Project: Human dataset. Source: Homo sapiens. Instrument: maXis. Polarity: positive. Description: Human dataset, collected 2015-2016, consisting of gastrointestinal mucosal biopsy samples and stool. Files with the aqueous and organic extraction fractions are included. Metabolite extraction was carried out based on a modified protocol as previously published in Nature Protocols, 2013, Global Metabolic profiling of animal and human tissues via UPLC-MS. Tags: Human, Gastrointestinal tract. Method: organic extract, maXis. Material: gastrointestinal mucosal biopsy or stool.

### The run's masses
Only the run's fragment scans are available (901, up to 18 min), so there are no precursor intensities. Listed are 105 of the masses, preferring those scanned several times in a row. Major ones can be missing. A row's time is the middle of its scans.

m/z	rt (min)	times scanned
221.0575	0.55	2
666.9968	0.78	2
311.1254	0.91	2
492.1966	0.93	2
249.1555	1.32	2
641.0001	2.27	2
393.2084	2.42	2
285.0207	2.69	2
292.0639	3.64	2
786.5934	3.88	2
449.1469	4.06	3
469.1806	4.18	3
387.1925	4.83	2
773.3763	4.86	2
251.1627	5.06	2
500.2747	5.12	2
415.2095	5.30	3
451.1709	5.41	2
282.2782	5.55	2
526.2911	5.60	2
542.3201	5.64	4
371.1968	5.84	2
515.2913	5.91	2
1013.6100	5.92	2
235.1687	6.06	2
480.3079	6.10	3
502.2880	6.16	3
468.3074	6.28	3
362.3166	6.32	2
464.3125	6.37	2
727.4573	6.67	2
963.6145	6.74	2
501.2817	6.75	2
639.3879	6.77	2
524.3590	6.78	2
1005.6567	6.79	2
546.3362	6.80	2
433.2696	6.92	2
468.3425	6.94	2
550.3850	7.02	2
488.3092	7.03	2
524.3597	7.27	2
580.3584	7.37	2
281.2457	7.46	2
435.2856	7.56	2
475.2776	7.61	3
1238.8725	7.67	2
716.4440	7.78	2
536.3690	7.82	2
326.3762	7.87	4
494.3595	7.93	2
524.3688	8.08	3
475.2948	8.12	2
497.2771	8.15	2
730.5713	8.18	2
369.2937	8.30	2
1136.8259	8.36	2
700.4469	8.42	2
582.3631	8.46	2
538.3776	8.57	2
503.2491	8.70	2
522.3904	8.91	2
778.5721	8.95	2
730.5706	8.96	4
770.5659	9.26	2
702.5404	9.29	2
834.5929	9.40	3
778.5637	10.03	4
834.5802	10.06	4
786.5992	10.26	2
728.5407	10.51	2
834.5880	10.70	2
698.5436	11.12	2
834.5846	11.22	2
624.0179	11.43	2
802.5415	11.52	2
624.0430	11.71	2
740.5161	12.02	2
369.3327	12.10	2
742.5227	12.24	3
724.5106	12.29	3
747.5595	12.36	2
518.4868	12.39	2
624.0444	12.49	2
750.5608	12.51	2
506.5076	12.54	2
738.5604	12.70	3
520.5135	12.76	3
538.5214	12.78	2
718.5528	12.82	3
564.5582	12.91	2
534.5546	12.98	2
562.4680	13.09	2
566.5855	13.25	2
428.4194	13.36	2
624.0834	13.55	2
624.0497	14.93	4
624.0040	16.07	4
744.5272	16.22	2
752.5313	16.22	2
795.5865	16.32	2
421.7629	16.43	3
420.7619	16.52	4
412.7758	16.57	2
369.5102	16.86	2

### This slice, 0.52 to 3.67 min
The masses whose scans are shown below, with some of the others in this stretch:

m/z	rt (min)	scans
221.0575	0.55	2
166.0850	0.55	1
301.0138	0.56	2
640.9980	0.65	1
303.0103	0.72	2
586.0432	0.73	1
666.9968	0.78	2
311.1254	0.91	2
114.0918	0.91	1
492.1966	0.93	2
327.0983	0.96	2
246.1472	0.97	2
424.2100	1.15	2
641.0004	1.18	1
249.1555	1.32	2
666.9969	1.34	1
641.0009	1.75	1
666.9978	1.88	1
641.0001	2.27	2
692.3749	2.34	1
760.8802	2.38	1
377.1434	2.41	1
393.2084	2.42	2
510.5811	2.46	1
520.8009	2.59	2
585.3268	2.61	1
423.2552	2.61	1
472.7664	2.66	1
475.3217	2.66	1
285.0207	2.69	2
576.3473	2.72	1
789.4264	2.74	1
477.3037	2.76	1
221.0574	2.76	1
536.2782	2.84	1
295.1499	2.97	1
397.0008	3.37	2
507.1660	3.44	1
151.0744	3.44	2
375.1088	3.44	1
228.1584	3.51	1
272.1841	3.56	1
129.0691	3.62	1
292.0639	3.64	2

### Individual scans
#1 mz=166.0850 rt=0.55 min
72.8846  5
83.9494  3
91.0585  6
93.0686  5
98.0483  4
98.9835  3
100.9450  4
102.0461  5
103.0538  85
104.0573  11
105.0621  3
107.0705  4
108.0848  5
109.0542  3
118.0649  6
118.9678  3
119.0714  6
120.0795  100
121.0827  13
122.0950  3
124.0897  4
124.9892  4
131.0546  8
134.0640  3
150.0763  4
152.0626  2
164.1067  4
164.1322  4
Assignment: Neutral losses: CH2O2 to 120.0795. Tentatively Phenylalanine, NC(Cc1ccccc1)C(=O)O (C9H11NO2, [M+H]+). A better scan would help confirm this.
Ranked candidates for C9H11NO2 [M+H]+:
  0.62 Phenylalanine, NC(Cc1ccccc1)C(=O)O
  0.38 other

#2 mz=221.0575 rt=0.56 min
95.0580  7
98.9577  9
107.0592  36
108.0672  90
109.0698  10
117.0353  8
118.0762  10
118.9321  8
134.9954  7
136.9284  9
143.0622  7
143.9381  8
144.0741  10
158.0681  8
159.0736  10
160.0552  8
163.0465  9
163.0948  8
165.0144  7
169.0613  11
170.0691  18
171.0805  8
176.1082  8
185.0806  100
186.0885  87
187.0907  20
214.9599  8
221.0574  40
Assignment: Neutral losses: HCl to 185.0806. Likely formula C10H9ClN4 ([M+H]+, ion C10H10ClN4+). A better scan would help confirm this.

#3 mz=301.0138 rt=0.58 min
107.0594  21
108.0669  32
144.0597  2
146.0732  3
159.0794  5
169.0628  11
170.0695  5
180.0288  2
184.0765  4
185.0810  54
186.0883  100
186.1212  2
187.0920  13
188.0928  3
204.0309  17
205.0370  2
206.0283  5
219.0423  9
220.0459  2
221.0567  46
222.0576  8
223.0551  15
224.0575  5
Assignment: Neutral losses: SO3 to 221.0567. No confident formula. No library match.

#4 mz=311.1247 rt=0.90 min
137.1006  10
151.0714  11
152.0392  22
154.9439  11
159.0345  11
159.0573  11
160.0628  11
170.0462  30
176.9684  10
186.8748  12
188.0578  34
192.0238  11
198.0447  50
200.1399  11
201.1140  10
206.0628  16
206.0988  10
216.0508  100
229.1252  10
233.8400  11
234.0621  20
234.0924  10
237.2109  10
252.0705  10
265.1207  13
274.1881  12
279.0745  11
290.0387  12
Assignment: No confident formula. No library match.

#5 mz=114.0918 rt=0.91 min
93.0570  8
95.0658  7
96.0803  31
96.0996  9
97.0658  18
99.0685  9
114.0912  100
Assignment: Neutral losses: NH3 to 97.0658, H2O to 96.0803. Likely formula C6H11NO ([M+H]+, ion C6H12NO+).

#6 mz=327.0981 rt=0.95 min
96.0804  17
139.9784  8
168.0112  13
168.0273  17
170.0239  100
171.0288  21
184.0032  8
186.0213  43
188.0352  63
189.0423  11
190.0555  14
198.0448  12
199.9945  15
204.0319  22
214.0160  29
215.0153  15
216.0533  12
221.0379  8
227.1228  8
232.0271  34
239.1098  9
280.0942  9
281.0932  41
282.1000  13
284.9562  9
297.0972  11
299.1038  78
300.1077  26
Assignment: Neutral losses: CO to 299.1038, CH2O2 to 281.0932. Low-mass fragments fit 96.0804 C6H10N+. Tentative formulas, best first: C14H19N2O5S+ 0.13. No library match.

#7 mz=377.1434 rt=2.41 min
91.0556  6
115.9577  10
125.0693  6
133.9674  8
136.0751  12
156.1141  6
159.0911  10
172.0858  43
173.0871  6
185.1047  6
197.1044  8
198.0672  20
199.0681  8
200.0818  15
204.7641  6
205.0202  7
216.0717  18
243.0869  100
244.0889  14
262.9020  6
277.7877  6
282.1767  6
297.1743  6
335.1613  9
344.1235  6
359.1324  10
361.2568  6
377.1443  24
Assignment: Tentatively Riboflavin, Cc1cc2nc3c(=O)[nH]c(=O)nc-3n(CC(O)C(O)C(O)CO)c2cc1C (C17H20N4O6, [M+H]+). Class: Pteridines and derivatives.
Ranked candidates for C17H20N4O6 [M+H]+:
  0.58 Riboflavin, Cc1cc2nc3c(=O)[nH]c(=O)nc-3n(CC(O)C(O)C(O)CO)c2cc1C
  0.07 Cc1ccc2c(nc3c(=O)[nH]c(=O)nc-3n2CC(O)C(O)C(O)CO)c1C
  0.35 other

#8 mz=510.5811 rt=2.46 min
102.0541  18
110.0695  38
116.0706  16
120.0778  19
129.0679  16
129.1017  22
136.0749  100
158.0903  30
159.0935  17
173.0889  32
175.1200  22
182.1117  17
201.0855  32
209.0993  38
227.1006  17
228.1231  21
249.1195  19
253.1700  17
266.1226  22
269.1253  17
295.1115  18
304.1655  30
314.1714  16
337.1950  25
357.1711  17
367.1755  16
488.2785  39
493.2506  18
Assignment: Low-mass fragments fit 116.0706 C5H10NO2+, 102.0541 C4H8NO2+. No confident formula. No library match.

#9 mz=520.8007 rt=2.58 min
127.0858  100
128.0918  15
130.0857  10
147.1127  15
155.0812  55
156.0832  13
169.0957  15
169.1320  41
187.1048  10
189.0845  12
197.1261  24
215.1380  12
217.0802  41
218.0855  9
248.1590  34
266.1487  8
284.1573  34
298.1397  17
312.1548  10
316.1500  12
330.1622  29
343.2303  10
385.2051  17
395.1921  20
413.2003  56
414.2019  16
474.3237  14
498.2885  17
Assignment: Low-mass fragments fit 130.0857 C6H12NO2+. No confident formula. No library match.

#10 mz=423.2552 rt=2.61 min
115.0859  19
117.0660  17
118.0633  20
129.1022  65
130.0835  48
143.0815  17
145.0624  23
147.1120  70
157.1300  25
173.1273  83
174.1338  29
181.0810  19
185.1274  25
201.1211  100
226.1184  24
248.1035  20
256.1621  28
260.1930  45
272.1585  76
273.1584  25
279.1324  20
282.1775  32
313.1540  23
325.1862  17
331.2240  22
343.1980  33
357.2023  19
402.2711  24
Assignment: Low-mass fragments fit 147.1120 C6H15N2O2+, 129.1022 C6H13N2O+, 115.0859 C5H11N2O+. No confident formula. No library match.

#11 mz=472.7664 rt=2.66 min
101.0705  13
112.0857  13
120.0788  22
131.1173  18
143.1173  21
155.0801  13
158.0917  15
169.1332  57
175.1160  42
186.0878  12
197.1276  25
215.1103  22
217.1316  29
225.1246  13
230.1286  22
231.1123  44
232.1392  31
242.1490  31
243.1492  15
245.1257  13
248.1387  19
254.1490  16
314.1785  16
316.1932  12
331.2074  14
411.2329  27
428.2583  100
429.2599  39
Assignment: Low-mass fragments fit 169.1332 C9H17N2O+, 143.1173 C7H15N2O+, 131.1173 C6H15N2O+, 112.0857 C5H10N3+, 101.0705 C4H9N2O+. No confident formula. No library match.

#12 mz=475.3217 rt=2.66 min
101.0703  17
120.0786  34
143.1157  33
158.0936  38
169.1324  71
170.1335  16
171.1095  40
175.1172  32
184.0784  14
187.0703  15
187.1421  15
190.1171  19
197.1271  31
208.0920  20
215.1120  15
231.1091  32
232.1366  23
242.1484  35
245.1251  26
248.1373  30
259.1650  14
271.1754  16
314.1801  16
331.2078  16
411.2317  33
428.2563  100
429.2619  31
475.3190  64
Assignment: Low-mass fragments fit 101.0703 C4H9N2O+. No confident formula. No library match.

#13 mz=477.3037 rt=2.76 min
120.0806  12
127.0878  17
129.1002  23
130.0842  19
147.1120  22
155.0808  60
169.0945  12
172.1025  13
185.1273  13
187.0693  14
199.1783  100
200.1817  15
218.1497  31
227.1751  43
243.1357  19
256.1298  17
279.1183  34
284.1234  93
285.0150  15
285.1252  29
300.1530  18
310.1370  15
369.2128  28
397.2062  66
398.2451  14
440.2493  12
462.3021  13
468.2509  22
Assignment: Low-mass fragments fit 147.1120 C6H15N2O2+, 120.0806 C8H10N+. No confident formula. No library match.

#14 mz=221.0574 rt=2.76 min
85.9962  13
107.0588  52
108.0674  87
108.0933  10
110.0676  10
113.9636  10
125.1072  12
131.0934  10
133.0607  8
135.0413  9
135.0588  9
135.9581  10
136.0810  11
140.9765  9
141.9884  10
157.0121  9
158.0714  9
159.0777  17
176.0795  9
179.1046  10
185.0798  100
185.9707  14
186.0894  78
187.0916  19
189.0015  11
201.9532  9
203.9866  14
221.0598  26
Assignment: Neutral losses: HCl to 185.0798. Likely formula C10H9ClN4 ([M+H]+, ion C10H10ClN4+). A better scan would help confirm this.
Ranked candidates for C10H9ClN4 [M+H]+:
  0.26 4-N-(6-chloropyridazin-3-yl)benzene-1,4-diamine, Nc1ccc(Nc2ccc(Cl)nn2)cc1
  0.04 4-N-(5-chloropyrimidin-2-yl)benzene-1,4-diamine, Nc1ccc(Nc2ncc(Cl)cn2)cc1
  0.03 Nc1ccc(Nc2nccc(Cl)n2)cc1 (in silico)
  0.67 other

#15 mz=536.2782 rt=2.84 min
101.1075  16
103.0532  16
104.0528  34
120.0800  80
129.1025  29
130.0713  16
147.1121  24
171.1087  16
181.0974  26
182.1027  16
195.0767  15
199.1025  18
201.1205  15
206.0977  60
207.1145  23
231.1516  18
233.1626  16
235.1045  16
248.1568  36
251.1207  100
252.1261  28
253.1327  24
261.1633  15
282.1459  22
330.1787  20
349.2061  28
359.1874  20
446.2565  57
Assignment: Low-mass fragments fit 147.1121 C6H15N2O2+, 129.1025 C6H13N2O+, 120.0800 C8H10N+, 103.0532 C8H7+, 101.1075 C5H13N2+. No confident formula. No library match.

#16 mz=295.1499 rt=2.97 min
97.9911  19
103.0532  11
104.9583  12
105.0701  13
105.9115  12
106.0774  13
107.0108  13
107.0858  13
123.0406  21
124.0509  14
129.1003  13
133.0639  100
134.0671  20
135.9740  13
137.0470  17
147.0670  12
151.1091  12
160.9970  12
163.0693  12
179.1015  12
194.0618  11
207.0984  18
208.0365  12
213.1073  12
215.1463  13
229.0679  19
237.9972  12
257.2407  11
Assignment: Low-mass fragments fit 107.0858 C8H11+, 105.0701 C8H9+, 103.0532 C8H7+. No confident formula. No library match.

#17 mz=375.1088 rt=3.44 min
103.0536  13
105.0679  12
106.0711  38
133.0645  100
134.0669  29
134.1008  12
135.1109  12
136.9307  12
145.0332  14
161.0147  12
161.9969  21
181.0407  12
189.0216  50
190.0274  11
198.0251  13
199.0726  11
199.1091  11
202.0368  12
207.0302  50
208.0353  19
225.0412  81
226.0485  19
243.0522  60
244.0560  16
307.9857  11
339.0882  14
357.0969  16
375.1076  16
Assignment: Neutral losses: H2O to 357.0969, 2 H2O to 339.0882. Low-mass fragments fit 103.0536 C8H7+. No confident formula. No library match.

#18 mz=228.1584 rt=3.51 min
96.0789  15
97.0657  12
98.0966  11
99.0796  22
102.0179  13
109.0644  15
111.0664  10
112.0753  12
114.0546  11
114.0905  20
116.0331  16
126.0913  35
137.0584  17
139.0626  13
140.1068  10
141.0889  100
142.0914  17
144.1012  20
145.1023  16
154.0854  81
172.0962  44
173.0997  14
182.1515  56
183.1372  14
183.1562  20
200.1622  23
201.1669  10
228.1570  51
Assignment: Neutral losses: CO to 200.1622, CH3NO to 183.1372, C4H8 to 172.0962. Likely formula C12H21NO3 ([M+H]+, ion C12H22NO3+).

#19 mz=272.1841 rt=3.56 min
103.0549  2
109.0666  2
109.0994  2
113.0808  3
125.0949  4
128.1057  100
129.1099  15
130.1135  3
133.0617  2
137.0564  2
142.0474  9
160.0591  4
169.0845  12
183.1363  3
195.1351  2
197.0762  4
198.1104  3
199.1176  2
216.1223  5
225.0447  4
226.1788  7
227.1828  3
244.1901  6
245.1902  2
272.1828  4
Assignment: Tentative composition C14H26NO4+.

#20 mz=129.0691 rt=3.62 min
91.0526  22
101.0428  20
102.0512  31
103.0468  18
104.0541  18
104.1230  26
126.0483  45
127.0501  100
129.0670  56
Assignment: Tentative composition C10H9+.

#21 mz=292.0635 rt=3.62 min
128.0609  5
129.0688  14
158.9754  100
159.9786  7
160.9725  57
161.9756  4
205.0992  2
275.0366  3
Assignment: Composition C16H16Cl2N+; not identified further. Class: Tetralins.

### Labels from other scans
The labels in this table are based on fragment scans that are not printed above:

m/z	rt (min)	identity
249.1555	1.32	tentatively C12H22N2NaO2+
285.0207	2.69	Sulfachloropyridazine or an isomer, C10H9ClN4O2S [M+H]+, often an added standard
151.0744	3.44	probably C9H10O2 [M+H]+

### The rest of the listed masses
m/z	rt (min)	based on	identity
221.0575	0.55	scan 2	probably C10H9ClN4 [M+H]+
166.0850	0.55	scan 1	tentatively Phenylalanine, C9H11NO2 [M+H]+
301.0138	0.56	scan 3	unassigned
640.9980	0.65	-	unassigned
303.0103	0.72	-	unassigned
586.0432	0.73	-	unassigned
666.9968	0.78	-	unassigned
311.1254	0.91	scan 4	unassigned
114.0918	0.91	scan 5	probably C6H11NO [M+H]+
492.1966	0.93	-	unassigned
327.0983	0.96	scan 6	unassigned
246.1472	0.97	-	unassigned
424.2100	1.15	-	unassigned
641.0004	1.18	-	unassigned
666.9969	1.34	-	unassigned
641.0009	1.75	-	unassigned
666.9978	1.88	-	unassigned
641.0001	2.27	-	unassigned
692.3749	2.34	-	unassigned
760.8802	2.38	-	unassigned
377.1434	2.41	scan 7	tentatively Riboflavin, C17H20N4O6 [M+H]+
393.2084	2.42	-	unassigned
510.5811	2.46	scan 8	unassigned
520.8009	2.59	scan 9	unassigned
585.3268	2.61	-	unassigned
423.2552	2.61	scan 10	unassigned
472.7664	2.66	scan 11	unassigned
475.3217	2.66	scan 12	unassigned
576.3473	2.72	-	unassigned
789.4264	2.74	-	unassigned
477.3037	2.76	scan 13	unassigned
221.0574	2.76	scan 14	probably C10H9ClN4 [M+H]+
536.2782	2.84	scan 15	unassigned
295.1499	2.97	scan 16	unassigned
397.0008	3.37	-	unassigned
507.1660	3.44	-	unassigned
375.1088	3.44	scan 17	unassigned
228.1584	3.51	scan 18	probably C12H21NO3 [M+H]+
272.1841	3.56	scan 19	tentatively C14H26NO4+
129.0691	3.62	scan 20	tentatively C10H9+
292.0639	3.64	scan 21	C16H16Cl2N+